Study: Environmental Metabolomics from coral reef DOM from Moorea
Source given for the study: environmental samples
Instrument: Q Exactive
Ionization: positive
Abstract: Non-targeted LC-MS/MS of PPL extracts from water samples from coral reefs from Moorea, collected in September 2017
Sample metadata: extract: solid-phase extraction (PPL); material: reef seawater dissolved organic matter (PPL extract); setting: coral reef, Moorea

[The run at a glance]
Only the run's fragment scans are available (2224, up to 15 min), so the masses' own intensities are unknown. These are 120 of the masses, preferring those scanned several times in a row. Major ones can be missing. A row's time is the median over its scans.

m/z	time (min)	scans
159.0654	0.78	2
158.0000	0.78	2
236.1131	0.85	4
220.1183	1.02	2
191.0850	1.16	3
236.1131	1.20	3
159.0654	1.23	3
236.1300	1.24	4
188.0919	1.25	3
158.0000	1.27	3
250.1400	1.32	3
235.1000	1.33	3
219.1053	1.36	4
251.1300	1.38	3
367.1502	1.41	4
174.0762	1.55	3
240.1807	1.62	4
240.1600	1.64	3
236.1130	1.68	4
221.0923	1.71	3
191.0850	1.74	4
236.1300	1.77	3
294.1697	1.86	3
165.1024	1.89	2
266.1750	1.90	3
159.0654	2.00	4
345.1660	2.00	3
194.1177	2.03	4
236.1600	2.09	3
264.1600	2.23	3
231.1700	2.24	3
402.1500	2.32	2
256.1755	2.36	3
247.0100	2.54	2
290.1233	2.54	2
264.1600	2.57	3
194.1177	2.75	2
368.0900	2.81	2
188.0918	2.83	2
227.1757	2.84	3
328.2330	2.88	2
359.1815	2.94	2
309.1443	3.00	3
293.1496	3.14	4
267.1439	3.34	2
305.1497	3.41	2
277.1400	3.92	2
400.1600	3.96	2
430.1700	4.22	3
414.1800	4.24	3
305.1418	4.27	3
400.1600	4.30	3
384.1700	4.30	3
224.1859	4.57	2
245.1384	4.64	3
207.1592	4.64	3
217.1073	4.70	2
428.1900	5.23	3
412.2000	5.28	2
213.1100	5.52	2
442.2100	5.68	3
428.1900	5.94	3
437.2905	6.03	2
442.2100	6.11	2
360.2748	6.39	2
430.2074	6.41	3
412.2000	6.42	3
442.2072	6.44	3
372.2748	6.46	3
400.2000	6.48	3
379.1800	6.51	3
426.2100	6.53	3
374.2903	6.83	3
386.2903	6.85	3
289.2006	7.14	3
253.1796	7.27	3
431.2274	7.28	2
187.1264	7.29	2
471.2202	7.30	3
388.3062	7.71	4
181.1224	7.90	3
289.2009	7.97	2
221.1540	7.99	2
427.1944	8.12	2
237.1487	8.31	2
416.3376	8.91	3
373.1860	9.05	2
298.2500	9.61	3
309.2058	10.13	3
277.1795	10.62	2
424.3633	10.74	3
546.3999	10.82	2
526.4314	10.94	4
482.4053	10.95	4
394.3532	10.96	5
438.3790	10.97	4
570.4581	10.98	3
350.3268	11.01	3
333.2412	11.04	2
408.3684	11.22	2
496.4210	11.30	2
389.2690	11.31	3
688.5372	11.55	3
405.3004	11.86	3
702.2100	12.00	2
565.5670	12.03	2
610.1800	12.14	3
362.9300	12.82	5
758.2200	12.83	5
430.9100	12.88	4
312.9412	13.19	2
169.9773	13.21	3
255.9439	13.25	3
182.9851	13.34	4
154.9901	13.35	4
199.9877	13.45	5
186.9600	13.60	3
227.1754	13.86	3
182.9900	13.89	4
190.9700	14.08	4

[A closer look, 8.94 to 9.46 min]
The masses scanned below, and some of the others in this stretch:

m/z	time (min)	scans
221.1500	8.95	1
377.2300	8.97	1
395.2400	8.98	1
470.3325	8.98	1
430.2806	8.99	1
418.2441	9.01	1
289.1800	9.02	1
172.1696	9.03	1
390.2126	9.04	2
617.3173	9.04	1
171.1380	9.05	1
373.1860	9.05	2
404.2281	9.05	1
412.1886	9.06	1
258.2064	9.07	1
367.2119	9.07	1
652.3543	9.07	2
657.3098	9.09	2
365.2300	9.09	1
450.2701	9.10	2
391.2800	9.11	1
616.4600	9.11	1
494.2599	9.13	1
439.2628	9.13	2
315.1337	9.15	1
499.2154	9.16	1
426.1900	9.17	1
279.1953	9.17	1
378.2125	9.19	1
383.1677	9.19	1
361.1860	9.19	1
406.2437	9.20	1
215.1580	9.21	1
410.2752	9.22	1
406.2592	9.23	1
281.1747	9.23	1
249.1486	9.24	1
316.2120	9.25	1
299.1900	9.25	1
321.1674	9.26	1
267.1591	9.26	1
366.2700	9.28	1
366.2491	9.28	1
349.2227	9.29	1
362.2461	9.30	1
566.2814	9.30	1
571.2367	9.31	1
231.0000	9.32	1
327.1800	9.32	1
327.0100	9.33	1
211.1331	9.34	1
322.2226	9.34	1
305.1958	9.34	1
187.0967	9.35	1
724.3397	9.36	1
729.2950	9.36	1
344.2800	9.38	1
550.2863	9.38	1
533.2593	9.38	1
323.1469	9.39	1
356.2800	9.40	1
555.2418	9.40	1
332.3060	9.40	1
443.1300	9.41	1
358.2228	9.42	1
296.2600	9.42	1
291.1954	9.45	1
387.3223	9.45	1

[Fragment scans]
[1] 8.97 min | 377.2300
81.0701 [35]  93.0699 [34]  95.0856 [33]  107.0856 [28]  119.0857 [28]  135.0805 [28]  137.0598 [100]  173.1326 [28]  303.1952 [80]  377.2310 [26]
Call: Peaks explained: 303.1952 C19H27O3+, 137.0598 C8H9O2+, 81.0701 C6H9+. Ion formula probably C20H34NaO5+.

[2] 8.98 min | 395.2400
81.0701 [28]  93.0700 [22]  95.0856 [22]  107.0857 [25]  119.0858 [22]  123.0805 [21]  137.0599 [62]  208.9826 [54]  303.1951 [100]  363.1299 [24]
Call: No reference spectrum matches. No formula scored well. Small ions: 119.0858 C9H11+, 107.0857 C8H11+, 95.0856 C7H11+, 93.0700 C7H9+, 81.0701 C6H9+.

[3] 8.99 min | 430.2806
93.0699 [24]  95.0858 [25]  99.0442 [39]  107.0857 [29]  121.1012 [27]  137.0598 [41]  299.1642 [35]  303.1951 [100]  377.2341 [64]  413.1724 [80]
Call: Ion formula probably C22H40NO7+. This spectrum alone may not be enough to confirm it.

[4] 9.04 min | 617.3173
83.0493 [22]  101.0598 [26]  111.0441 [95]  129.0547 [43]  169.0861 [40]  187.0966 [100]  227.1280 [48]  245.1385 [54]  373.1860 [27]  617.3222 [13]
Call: Fragment formulas: 245.1385 C12H21O5+, 227.1280 C12H19O4+, 187.0966 C9H15O4+, 169.0861 C9H13O3+, 129.0547 C6H9O3+, 111.0441 C6H7O2+. Ion formula C30H49O13+; adduct and structure open.

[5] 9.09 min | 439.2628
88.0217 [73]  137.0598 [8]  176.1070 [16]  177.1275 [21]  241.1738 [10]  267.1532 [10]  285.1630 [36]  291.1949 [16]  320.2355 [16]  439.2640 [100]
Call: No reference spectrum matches. Candidate ion formulas, none certain: C23H39N2O4S+ 0.70. If right, neutral C23H38N2O4S, [M+H]+. If C23H39N2O4S+: assigned ions: 285.1630 C14H25N2O2S+, 88.0217 C3H6NS+.

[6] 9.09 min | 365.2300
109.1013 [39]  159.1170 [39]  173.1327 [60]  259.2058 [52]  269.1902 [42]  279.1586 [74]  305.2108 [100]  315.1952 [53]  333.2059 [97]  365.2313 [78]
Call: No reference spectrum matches. No formula scored well. Small ions: 173.1327 C13H17+, 159.1170 C12H15+, 109.1013 C8H13+.

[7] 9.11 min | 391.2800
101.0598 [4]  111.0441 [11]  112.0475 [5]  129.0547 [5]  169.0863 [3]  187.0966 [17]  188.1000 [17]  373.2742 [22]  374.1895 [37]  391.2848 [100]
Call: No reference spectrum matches. No formula scored well. Small ions: 169.0863 C9H13O3+, 129.0547 C6H9O3+, 111.0441 C6H7O2+, 101.0598 C5H9O2+.

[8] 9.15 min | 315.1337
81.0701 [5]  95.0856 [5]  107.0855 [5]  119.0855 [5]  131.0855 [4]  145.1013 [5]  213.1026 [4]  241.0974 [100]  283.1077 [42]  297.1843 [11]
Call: Assigned product ions: 283.1077 C16H15N2O3+, 241.0974 C14H13N2O2+, 81.0701 C6H9+. Ion C17H19N2O4+, likely [M+H]+ of C17H18N2O4; structure open.

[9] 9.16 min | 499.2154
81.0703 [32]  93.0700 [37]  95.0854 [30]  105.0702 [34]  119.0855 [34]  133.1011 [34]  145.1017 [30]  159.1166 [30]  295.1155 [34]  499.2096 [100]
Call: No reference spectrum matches. Candidate ion formulas, none certain: C28H35O6S+ 0.15; C22H36NaO11+ 0.13. Small ions: 133.1011 C10H13+, 119.0855 C9H11+, 105.0702 C8H9+, 93.0700 C7H9+, 81.0703 C6H9+.

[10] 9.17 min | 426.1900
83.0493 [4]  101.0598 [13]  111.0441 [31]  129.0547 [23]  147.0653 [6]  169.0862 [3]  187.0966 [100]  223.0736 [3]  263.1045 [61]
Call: Ion formula probably C18H33ClNO8+. Another ion of the same compound would help confirm this.

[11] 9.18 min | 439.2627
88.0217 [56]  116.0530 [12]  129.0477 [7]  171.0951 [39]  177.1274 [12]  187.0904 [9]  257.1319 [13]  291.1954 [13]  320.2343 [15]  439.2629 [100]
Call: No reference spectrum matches. Candidate ion formulas, none certain: C23H39N2O4S+ 0.75. If right, neutral C23H38N2O4S, [M+H]+. If C23H39N2O4S+: peaks explained: 291.1954 C18H27O3+, 257.1319 C12H21N2O2S+, 171.0951 C8H15N2S+, 88.0217 C3H6NS+.

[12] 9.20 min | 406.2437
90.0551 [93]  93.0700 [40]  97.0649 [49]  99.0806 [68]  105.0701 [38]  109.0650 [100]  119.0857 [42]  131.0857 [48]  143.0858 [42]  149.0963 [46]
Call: Fragments: 109.0650 C7H9O+, 99.0806 C6H11O+, 97.0649 C6H9O+, 90.0551 C3H8NO2+. Ion formula C19H36NO8+; adduct and structure open.

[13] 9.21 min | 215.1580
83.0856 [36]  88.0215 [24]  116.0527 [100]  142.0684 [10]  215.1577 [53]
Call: Peaks explained: 116.0527 C5H10NS+, 83.0856 C6H11+. Ion C11H23N2S+, likely [M+H]+ of C11H22N2S; structure open.

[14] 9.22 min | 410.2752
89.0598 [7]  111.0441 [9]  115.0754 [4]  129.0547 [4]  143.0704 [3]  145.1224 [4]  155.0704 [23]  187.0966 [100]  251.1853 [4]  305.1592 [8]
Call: Assigned product ions: 187.0966 C9H15O4+, 155.0704 C8H11O3+, 111.0441 C6H7O2+, 89.0598 C4H9O2+. Ion C19H40NO8+, likely [M+NH4]+ of C19H36O8; structure open.

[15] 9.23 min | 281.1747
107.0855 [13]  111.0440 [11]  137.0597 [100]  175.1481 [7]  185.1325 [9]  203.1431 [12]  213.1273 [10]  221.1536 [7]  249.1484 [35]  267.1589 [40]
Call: Assigned ions: 267.1589 C15H23O4+, 249.1484 C15H21O3+, 203.1431 C14H19O+, 137.0597 C8H9O2+, 111.0440 C6H7O2+, 107.0855 C8H11+. Ion C16H25O4+, likely [M+H]+ of C16H24O4; structure open.

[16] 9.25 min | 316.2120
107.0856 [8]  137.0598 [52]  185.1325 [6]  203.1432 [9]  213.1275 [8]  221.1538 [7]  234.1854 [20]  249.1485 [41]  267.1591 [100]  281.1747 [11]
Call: Assigned product ions: 267.1591 C15H23O4+, 249.1485 C15H21O3+, 234.1854 C15H24NO+, 137.0598 C8H9O2+. Ion C16H30NO5+, likely [M+NH4]+ of C16H26O5; structure open.
Candidates for C16H26O5 [M+NH4]+, with the chance of each: 9-(2-methoxy-3,4-dimethyl-5-oxofuran-2-yl)nonanoic acid, COC1(CCCCCCCCC(=O)O)OC(=O)C(C)=C1C (in silico), p=0.10; other, p=0.90

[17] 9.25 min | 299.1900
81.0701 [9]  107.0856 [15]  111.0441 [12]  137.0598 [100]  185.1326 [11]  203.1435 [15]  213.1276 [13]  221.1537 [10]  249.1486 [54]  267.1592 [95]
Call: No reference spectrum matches. No formula scored well. Small ions: 107.0856 C8H11+, 81.0701 C6H9+.

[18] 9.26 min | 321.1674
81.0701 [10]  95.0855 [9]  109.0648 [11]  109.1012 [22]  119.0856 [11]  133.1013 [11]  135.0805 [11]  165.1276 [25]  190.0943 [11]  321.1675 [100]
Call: Appears at about the same time as scan 16, and the two masses fit one molecule, C16H26O5, as [M+NH4]+ there and [M+Na]+ here. The ion is then C16H26NaO5+.

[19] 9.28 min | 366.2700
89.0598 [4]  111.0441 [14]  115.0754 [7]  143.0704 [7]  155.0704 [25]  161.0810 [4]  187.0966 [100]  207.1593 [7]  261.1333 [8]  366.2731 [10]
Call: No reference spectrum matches. No formula scored well. Small ions: 155.0704 C8H11O3+, 143.0704 C7H11O3+, 115.0754 C6H11O2+, 111.0441 C6H7O2+.

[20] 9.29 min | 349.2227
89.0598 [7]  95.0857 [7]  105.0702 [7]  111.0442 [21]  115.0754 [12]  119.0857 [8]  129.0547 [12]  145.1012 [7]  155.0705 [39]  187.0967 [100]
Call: Assigned product ions: 187.0967 C9H15O4+, 155.0705 C8H11O3+, 129.0547 C6H9O3+, 119.0857 C9H11+, 115.0754 C6H11O2+, 111.0442 C6H7O2+. Ion C17H33O7+, likely [M+H]+ of C17H32O7; structure open.

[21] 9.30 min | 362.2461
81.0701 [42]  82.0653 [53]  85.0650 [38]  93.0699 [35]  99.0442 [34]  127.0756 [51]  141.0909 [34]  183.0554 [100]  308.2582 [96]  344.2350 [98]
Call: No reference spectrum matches. No formula scored well. Losses from the precursor: H2O to 344.2350. Small ions: 127.0756 C7H11O2+, 93.0699 C7H9+, 85.0650 C5H9O+, 82.0653 C5H8N+, 81.0701 C6H9+.

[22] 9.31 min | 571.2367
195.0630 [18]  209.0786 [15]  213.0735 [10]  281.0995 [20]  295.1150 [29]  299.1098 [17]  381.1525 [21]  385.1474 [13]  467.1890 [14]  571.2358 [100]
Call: Assigned ions: 381.1525 C17H26NaO8+, 295.1150 C13H20NaO6+, 281.0995 C12H18NaO6+. Ion C25H40NaO13+, likely [M+Na]+ of C25H40O13; structure open.
Candidates for C25H40O13 [M+Na]+, with the chance of each: COC(=O)CC(C)OC(=O)CC(C)OC(=O)CC(C)OC(=O)CC(C)OC(=O)CC(C)OC(=O)CC(C)O (in silico), p=0.18; CCC(O)C(=O)OC(CC)C(=O)OC(CC)C(=O)OC(CC)C(=O)OC(CC)C(=O)OC(CC)C(=O)OC, p=0.04; other, p=0.78

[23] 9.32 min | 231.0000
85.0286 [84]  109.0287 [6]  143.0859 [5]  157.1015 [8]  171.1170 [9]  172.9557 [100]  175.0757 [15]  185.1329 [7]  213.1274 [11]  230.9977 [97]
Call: Peaks explained: 172.9557 C7H3Cl2O+, 109.0287 C6H5O2+, 85.0286 C4H5O2+. Ion C10H9Cl2O2+, likely [M+H]+ of C10H8Cl2O2; structure open.
Candidates for C10H8Cl2O2 [M+H]+, with the chance of each: 1-(2,4-dichlorophenyl)butane-1,3-dione, CC(=O)CC(=O)c1ccc(Cl)cc1Cl, p=0.06; 1-(2,6-dichlorophenyl)butane-1,3-dione, CC(=O)CC(=O)c1c(Cl)cccc1Cl, p=0.05; other, p=0.89

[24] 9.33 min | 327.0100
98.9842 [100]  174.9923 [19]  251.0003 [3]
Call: Ion formula probably C9H19Cl3O4P+.
Candidates for C9H18Cl3O4P [M+H]+, with the chance of each: Tris(2-chloropropyl) phosphate, CC(Cl)COP(=O)(OCC(C)Cl)OCC(C)Cl, p=0.39; Tris(1-chloro-2-propyl)phosphate, CC(CCl)OP(=O)(OC(C)CCl)OC(C)CCl, p=0.17; bis(1-chloropropan-2-yl) 2-chloropropyl phosphate, CC(Cl)COP(=O)(OC(C)CCl)OC(C)CCl, p=0.06; 1-chloropropan-2-yl bis(2-chloropropyl) phosphate, CC(Cl)COP(=O)(OCC(C)Cl)OC(C)CCl, p=0.04; Tris(3-chloropropyl) phosphate, O=P(OCCCCl)(OCCCCl)OCCCCl, p=0.04; other, p=0.30

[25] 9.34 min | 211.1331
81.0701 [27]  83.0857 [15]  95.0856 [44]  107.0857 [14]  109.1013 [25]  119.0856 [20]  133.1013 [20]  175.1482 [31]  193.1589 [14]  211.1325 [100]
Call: Assigned ions: 95.0856 C7H11+, 81.0701 C6H9+. Ion formula C12H19O3+; adduct and structure open.

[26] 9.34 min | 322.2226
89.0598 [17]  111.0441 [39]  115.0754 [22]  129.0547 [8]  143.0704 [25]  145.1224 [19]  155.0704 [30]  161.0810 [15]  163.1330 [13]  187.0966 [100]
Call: Assigned product ions: 155.0704 C8H11O3+, 143.0704 C7H11O3+, 115.0754 C6H11O2+, 111.0441 C6H7O2+. Ion formula C15H32NO6+; adduct and structure open.

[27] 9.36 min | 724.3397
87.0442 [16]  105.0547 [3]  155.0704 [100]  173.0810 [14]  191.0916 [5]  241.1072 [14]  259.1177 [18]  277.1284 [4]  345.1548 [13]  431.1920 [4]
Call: Fragments: 259.1177 C12H19O6+, 155.0704 C8H11O3+, 87.0442 C4H7O2+. Ion C32H54NO17+, likely [M+NH4]+ of C32H50O17; structure open.
Candidates for C32H50O17 [M+NH4]+, with the chance of each: CC(O)CC(=O)OC(C)CC(=O)OC(C)CC(=O)OC(C)CC(=O)OC(C)CC(=O)OC(C)CC(=O)OC(C)CC(=O)OC(C)CC(=O)O (in silico), p=0.24; other, p=0.76

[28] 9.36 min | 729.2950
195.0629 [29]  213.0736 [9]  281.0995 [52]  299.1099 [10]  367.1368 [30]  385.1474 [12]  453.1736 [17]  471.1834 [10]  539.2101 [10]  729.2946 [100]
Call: Elutes with scan 27, and the two masses fit one molecule, C32H50O17, as [M+NH4]+ there and [M+Na]+ here. So this ion is probably C32H50NaO17+.
Candidates for C32H50O17 [M+Na]+, with the chance of each: CC(O)CC(=O)OC(C)CC(=O)OC(C)CC(=O)OC(C)CC(=O)OC(C)CC(=O)OC(C)CC(=O)OC(C)CC(=O)OC(C)CC(=O)O (in silico), p=0.23; other, p=0.77

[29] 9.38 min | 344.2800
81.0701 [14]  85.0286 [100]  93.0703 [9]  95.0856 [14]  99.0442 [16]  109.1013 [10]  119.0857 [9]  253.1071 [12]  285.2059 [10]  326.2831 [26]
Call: Assigned ions: 99.0442 C5H7O2+, 95.0856 C7H11+, 85.0286 C4H5O2+. Ion formula C19H38NO4+; adduct and structure open.

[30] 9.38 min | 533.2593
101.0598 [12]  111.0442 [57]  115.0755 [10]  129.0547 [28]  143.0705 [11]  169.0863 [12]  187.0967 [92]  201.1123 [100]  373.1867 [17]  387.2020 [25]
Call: Peaks explained: 201.1123 C10H17O4+, 187.0967 C9H15O4+. Ion C25H41O12+, likely [M+H]+ of C25H40O12; structure open.

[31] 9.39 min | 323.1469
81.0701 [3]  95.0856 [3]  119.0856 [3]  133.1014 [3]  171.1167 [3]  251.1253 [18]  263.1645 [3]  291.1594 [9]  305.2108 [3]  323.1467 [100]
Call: Ion formula probably C15H24NaO6+. This scan alone may not settle the call.

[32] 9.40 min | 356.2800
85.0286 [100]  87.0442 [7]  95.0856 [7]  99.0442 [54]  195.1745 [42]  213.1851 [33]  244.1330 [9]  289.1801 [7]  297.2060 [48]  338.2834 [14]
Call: Peaks explained: 297.2060 C17H29O4+, 213.1851 C13H25O2+, 195.1745 C13H23O+, 99.0442 C5H7O2+, 95.0856 C7H11+, 85.0286 C4H5O2+. Ion formula probably C20H38NO4+. Likely class: Fatty Acyls.

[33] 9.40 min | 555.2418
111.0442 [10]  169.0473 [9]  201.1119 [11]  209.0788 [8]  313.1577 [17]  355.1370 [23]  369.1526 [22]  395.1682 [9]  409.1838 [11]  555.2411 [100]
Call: Comes out with scan 30, and together they fit one molecule, C25H40O12, as [M+H]+ there and [M+Na]+ here. So this ion is probably C25H40NaO12+.

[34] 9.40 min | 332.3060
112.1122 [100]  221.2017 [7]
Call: Assigned ions: 221.2017 C14H25N2+, 112.1122 C7H14N+. Ion formula probably C21H38N3+.

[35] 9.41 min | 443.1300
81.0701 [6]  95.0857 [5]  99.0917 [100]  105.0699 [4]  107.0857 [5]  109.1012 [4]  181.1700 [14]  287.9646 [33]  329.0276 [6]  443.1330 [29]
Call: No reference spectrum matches. No formula scored well. Small ions: 99.0917 C5H11N2+, 95.0857 C7H11+, 81.0701 C6H9+.

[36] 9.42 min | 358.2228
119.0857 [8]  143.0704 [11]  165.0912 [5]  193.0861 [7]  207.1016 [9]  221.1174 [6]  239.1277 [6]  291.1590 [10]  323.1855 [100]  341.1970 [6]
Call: Ion formula C18H32NO6+; adduct and structure open.

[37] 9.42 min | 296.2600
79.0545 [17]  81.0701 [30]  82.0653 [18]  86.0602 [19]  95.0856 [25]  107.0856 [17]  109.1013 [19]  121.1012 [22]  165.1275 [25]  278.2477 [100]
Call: Fragments: 278.2477 C18H32NO+, 165.1275 C11H17O+, 121.1012 C9H13+, 95.0856 C7H11+, 86.0602 C4H8NO+, 81.0701 C6H9+. Tentatively the lipid SPB 18:3;O2 (C18H33NO2, [M+H]+).

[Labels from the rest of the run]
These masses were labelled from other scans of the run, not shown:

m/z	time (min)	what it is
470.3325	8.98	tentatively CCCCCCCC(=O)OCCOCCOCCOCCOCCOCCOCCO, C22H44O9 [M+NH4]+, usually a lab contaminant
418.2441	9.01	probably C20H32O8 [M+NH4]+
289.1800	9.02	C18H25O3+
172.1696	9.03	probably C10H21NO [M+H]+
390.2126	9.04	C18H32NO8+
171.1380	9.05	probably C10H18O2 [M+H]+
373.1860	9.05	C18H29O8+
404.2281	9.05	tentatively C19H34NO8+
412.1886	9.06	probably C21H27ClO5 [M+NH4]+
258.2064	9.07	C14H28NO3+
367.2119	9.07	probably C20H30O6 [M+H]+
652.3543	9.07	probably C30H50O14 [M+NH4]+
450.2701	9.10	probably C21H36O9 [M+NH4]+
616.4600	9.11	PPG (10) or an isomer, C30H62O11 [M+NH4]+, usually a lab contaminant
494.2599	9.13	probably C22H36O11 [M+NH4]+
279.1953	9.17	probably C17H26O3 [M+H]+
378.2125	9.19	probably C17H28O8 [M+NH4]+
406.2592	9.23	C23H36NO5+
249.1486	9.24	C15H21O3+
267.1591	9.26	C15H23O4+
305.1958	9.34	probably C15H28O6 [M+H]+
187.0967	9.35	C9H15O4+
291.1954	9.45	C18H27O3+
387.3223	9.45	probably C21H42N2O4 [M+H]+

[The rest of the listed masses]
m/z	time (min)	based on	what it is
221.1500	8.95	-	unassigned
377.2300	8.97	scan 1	tentatively C20H34NaO5+
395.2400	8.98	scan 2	unassigned
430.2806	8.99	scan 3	tentatively C22H40NO7+
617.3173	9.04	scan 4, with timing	probably [M+H-H2O]+ of the molecule that gives 652.3543 (C30H50O14)
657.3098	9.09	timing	probably [M+Na]+ of the molecule that gives 652.3543 (C30H50O14)
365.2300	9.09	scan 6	unassigned
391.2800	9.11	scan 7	unassigned
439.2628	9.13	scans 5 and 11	unassigned
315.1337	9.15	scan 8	probably C17H18N2O4 [M+H]+
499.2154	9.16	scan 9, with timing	probably [M+Na]+ of the molecule that gives 494.2599 (C22H36O11)
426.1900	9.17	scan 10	tentatively C18H33ClNO8+
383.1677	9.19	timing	probably [M+Na]+ of the molecule that gives 378.2125 (C17H28O8)
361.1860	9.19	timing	probably [M+H]+ of the molecule that gives 378.2125 (C17H28O8)
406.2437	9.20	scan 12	C19H36NO8+
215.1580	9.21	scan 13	probably C11H22N2S [M+H]+
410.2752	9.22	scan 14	probably C19H36O8 [M+NH4]+
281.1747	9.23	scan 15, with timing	probably [M+H-H2O]+ of the molecule that gives 316.2120 (C16H26O5)
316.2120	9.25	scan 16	probably C16H26O5 [M+NH4]+
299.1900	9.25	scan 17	unassigned
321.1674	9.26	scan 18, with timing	probably [M+Na]+ of the molecule that gives 316.2120 (C16H26O5)
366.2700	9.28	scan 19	unassigned
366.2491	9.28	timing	probably [M+NH4]+ of the molecule that gives 349.2227 (C17H32O7)
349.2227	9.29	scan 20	probably C17H32O7 [M+H]+
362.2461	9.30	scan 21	unassigned
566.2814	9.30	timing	probably [M+NH4]+ of the molecule that gives 571.2367 (C25H40O13)
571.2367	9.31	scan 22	probably C25H40O13 [M+Na]+
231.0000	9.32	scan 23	probably C10H8Cl2O2 [M+H]+
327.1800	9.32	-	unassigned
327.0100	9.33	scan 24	tentatively C9H19Cl3O4P+
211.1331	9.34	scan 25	C12H19O3+
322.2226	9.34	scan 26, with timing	probably [M+NH4]+ of the molecule that gives 305.1958 (C15H28O6)
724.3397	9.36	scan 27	probably C32H50O17 [M+NH4]+
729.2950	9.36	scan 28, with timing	probably [M+Na]+ of the molecule that gives 724.3397 (C32H50O17)
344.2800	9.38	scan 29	C19H38NO4+
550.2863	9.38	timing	probably [M+NH4]+ of the molecule that gives 533.2593 (C25H40O12)
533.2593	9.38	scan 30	probably C25H40O12 [M+H]+
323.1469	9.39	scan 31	tentatively C15H24NaO6+
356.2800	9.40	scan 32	tentatively C20H38NO4+
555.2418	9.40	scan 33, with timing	probably [M+Na]+ of the molecule that gives 533.2593 (C25H40O12)
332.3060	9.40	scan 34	tentatively C21H38N3+
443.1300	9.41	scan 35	unassigned
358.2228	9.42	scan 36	C18H32NO6+
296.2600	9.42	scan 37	tentatively SPB 18:3;O2, C18H33NO2 [M+H]+

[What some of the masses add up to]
- At 9.07 min, 3 masses probably come from one molecule, C30H50O14: 652.3543 [M+NH4]+, 657.3098 [M+Na]+ and 617.3173 [M+H-H2O]+.
- At 9.13 min, 2 masses probably come from one molecule, C22H36O11: 494.2599 [M+NH4]+ and 499.2154 [M+Na]+.
- At 9.19 min, 3 masses probably come from one molecule, C17H28O8: 378.2125 [M+NH4]+, 361.1860 [M+H]+ and 383.1677 [M+Na]+.
- At 9.25 min, 3 masses probably come from one molecule, C16H26O5: 316.2120 [M+NH4]+, 321.1674 [M+Na]+ and 281.1747 [M+H-H2O]+.
- At 9.29 min, 2 masses probably come from one molecule, C17H32O7: 349.2227 [M+H]+ and 366.2491 [M+NH4]+.
- At 9.31 min, 2 masses probably come from one molecule, C25H40O13: 571.2367 [M+Na]+ and 566.2814 [M+NH4]+.
- At 9.34 min, 2 masses probably come from one molecule, C15H28O6: 305.1958 [M+H]+ and 322.2226 [M+NH4]+.
- At 9.36 min, 2 masses probably come from one molecule, C32H50O17: 724.3397 [M+NH4]+ and 729.2950 [M+Na]+.
- At 9.38 min, 3 masses probably come from one molecule, C25H40O12: 533.2593 [M+H]+, 555.2418 [M+Na]+ and 550.2863 [M+NH4]+.